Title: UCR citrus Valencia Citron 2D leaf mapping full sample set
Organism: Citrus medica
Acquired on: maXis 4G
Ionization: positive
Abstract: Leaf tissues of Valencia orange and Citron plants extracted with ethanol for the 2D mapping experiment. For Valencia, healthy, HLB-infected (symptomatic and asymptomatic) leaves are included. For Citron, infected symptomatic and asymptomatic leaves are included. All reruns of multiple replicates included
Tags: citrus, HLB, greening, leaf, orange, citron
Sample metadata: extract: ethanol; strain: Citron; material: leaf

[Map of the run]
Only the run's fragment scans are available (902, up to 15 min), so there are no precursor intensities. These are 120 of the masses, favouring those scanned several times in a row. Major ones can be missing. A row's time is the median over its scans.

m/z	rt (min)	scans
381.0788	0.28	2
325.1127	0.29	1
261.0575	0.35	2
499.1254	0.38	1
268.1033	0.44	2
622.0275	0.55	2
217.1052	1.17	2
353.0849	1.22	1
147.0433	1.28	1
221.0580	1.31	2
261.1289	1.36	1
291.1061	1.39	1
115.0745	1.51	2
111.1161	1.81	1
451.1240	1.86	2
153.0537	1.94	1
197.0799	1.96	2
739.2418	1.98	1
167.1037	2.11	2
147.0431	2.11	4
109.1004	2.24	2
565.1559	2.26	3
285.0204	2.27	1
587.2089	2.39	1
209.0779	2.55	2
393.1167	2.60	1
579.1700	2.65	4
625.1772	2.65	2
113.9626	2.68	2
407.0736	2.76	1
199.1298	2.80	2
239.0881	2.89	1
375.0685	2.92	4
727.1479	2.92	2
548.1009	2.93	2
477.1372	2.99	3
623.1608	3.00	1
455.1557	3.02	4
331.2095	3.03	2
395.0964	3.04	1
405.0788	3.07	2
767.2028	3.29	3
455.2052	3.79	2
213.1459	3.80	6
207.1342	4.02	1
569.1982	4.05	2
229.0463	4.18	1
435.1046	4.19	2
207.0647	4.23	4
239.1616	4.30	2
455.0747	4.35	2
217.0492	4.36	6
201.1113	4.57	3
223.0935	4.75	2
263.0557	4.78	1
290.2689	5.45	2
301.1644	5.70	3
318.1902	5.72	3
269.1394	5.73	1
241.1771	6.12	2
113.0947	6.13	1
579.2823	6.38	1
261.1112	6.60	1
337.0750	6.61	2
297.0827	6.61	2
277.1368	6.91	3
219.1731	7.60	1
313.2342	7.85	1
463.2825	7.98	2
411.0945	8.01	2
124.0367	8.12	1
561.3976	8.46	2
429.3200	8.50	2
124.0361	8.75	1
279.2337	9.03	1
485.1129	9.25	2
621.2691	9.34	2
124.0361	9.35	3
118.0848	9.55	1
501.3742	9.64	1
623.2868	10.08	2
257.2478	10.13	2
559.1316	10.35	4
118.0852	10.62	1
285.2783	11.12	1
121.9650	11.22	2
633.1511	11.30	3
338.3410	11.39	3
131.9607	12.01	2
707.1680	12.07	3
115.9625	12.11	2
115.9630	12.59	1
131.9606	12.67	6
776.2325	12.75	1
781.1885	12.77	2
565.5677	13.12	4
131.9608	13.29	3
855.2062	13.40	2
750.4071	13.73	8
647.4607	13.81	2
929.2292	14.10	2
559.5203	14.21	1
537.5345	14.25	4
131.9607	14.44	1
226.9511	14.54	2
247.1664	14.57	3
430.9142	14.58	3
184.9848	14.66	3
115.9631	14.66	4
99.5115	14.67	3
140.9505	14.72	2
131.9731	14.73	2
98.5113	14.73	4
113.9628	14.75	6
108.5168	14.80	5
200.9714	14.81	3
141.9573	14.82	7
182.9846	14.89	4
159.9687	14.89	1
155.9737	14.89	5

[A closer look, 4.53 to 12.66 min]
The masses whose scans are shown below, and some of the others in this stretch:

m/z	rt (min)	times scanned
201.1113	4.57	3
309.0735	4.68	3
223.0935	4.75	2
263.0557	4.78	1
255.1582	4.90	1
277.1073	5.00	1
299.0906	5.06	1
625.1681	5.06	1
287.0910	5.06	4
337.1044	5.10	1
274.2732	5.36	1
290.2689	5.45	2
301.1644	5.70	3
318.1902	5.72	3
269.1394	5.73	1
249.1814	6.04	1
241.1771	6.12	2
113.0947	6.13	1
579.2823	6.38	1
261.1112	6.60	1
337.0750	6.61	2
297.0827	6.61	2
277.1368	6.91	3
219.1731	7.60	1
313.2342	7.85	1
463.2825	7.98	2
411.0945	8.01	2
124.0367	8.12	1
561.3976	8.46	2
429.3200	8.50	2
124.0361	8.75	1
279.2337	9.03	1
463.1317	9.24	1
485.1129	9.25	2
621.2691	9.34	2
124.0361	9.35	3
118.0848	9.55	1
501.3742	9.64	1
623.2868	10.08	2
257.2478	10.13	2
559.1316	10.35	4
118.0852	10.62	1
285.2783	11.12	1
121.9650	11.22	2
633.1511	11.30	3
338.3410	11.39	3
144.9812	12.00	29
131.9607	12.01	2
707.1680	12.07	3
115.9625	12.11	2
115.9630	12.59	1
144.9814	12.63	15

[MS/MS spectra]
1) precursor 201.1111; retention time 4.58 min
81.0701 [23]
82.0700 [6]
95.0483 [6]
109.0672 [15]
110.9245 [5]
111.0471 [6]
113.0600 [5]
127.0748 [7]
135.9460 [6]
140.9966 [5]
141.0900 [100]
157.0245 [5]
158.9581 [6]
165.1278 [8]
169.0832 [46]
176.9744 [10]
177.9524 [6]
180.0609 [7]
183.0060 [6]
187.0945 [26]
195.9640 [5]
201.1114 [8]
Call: Ion C10H17O4+, likely [M+H]+ of C10H16O4; structure open. This scan alone may not settle the call. (p = 0.84).
Assigned peaks:
  201.1114: C10H17O4+ precursor
  187.0945: C9H15O4+ (loss of CH2)
  141.0900: C8H13O2+ (loss of C2H4O2)
  127.0748: C7H11O2+ (loss of C3H6O2)
  113.0600: C6H9O2+ (loss of C4H8O2)
  95.0483: C6H7O+ (loss of C4H10O3)
  81.0701: C6H9+ (loss of C4H8O4)
Ranked candidates for C10H16O4 [M+H]+:
  dimethyl cyclohexane-1,1-dicarboxylate, COC(=O)C1(C(=O)OC)CCCCC1, p=0.06
  dimethyl cyclohexanedicarboxylate, COC(=O)C1CCC(C(=O)OC)CC1, p=0.06
  something else, p=0.88

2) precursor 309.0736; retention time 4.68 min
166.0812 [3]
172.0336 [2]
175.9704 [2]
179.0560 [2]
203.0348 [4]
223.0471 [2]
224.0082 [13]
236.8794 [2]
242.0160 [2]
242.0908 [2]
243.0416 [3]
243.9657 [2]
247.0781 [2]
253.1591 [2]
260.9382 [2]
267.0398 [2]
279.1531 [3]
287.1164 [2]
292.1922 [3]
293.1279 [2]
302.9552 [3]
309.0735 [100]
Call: Best ion formula, uncertain: C16H14NaO5+.

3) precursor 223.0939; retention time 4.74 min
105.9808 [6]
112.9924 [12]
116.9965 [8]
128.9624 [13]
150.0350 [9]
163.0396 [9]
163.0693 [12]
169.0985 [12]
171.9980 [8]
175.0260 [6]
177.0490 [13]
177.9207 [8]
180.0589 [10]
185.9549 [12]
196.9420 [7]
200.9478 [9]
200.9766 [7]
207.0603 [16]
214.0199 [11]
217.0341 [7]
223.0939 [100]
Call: The ion is C10H16NaO4+. This ion alone may not settle the call.

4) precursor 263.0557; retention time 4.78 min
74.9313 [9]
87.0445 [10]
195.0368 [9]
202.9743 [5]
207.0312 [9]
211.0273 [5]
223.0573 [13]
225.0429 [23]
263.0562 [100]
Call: Reads as siloxane background ion. This scan alone may not settle the call. (p = 0.93)

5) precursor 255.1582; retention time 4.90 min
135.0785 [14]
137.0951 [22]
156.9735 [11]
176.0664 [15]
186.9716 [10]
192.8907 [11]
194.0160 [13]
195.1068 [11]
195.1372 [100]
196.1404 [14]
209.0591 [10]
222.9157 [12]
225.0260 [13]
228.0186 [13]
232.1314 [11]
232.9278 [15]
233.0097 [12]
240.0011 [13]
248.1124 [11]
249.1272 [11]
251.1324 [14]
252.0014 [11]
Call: Best ion formula, uncertain: C14H23O4+. The call may need more than this one scan. Some main peaks are unassigned, so the spectrum may be mixed.

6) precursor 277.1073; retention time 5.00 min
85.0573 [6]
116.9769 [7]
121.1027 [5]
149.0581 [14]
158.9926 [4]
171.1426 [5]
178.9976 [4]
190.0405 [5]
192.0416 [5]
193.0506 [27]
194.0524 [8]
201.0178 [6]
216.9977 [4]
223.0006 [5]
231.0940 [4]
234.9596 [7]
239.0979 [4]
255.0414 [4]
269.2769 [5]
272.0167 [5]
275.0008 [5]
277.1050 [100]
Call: Ion C15H17O5+, likely [M+H]+ of C15H16O5; structure open.

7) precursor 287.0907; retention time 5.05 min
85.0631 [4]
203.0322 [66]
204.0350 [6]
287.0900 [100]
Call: Likely Oxypeucedanin, CC1(C)OC1COc1c2ccoc2cc2oc(=O)ccc12 (C16H14O5, [M+H]+). (p = 0.85).
Assigned peaks:
  287.0900: C16H15O5+ precursor
  203.0322: C11H7O4+ (*Oc1c2ccoc2cc2oc(=O)ccc12)
Ranked candidates for C16H14O5 [M+H]+:
  Oxypeucedanin, CC1(C)OC1COc1c2ccoc2cc2oc(=O)ccc12, p=0.85
  Pabulenol, C=C(C)C(O)COc1c2ccoc2cc2oc(=O)ccc12, p=0.03
  something else, p=0.12

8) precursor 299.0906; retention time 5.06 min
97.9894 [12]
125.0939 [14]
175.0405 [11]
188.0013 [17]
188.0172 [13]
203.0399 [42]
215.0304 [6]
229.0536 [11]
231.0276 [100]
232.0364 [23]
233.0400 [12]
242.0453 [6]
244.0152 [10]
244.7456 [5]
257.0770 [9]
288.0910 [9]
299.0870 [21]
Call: Comes out with scan 6, and together they fit one molecule, C15H16O5, as [M+H]+ there and [M+Na]+ here. Without that clue: The ion is C17H15O5+.

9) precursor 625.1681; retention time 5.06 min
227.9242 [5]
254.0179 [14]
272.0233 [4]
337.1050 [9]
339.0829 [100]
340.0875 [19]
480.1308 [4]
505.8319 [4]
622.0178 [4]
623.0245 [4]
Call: Best ion formula, uncertain: C33H30NaO11+. (p = 0.72). Class: Coumarins and derivatives.
Ranked candidates for C33H30O11 [M+Na]+:
  COc1c2c(c(OCC3OC3(C)C)c3occc13)OC1(C=C2)OC(COc2c3ccoc3cc3oc(=O)ccc23)C(C)(C)O1, p=0.12
  C=C(C)C(COc1c2occc2c(OC)c2ccc(=O)oc12)OC(C)(C)C(O)COc1c2ccoc2cc2oc(=O)ccc12, p=0.07
  COc1c2ccoc2c(OCC2OC3(C=Cc4cc5ccoc5c(OCC5OC5(C)C)c4O3)OC2(C)C)c2oc(=O)ccc12 (in silico), p=0.03
  something else, p=0.78

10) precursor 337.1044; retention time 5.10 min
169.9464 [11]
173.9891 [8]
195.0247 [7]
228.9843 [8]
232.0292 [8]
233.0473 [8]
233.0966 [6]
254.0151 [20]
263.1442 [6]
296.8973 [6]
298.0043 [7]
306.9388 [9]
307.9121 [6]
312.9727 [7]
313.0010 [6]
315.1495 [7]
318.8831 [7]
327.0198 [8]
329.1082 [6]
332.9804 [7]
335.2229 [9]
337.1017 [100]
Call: Best ion formula, uncertain: C18H18NaO5+.

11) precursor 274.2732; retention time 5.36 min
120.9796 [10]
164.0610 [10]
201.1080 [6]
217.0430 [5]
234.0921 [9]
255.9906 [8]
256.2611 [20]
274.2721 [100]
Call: Best ion formula, uncertain: C16H36NO2+.

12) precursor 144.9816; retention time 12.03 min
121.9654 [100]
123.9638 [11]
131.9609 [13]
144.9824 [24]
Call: Reads as inorganic or metal-containing ion. (p = 0.80)

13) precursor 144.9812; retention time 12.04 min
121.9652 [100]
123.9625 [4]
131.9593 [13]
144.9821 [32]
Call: Reads as inorganic or metal-containing ion. (p = 0.80)

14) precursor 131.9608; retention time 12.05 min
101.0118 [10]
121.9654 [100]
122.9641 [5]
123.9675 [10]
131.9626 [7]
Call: Reads as inorganic or metal-containing ion. This scan alone may not settle the call. (p = 0.77)

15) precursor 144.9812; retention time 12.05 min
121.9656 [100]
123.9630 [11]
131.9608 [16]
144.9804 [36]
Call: Reads as inorganic or metal-containing ion. (p = 0.80)

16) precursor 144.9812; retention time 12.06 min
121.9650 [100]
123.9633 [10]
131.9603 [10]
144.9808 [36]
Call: Reads as inorganic or metal-containing ion. (p = 0.80)

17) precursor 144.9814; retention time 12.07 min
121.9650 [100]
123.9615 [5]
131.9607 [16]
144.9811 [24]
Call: Reads as inorganic or metal-containing ion. (p = 0.80)

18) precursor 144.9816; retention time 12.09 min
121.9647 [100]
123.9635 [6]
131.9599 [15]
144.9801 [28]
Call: Reads as inorganic or metal-containing ion. (p = 0.80)

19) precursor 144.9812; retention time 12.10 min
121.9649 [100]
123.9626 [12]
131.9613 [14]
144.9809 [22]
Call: Reads as inorganic or metal-containing ion. (p = 0.80)

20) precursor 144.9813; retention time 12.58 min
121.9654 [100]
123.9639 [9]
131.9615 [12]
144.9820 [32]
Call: Reads as inorganic or metal-containing ion. (p = 0.80)

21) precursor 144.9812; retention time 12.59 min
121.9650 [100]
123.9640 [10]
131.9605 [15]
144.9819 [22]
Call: Reads as inorganic or metal-containing ion. (p = 0.80)

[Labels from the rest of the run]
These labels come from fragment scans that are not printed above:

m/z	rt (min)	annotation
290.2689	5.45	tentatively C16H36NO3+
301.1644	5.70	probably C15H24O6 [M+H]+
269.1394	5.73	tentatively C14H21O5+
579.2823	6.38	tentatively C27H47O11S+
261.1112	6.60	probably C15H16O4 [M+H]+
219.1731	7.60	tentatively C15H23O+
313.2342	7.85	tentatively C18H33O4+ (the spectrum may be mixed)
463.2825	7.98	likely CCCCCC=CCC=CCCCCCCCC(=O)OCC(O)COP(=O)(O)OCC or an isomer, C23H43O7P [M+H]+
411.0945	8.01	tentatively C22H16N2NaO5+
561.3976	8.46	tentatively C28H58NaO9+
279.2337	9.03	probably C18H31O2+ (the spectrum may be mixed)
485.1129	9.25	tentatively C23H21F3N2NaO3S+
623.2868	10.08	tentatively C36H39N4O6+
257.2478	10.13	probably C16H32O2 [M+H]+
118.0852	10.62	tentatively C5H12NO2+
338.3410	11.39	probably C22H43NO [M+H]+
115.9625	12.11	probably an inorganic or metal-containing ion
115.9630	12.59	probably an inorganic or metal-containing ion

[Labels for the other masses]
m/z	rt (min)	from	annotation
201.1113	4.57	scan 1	probably C10H16O4 [M+H]+
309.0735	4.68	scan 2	tentatively C16H14NaO5+
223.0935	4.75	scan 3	probably C10H16NaO4+
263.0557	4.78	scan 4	probably a siloxane background ion
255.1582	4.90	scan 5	tentatively C14H23O4+ (the spectrum may be mixed)
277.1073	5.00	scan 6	probably C15H16O5 [M+H]+
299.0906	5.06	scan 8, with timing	probably C17H15O5+, though it may just be [M+Na]+ of the molecule that gives 277.1073 (C15H16O5)
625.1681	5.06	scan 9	tentatively C33H30NaO11+
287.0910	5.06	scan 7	likely Oxypeucedanin, C16H14O5 [M+H]+
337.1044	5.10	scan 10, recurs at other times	tentatively C18H18NaO5+ (perhaps background, or a peak's tail)
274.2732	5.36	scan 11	tentatively C16H36NO2+
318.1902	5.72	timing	probably [M+NH4]+ of the molecule that gives 301.1644 (C15H24O6)
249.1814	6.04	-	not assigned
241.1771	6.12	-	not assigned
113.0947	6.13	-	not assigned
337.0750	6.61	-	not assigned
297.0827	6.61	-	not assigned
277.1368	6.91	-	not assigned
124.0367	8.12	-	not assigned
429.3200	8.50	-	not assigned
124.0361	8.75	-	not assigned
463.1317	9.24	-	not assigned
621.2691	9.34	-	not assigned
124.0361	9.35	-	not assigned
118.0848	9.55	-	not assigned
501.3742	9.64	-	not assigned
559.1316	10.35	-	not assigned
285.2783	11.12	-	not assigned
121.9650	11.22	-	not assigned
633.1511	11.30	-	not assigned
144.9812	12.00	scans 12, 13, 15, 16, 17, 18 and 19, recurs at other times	probably an inorganic or metal-containing ion (perhaps background, or a peak's tail)
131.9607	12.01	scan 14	probably an inorganic or metal-containing ion
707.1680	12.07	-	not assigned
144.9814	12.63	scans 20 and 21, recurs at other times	probably an inorganic or metal-containing ion (perhaps background, or a peak's tail)

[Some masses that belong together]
- At 5.70 min, 2 masses probably come from one molecule, C15H24O6: 301.1644 [M+H]+ and 318.1902 [M+NH4]+.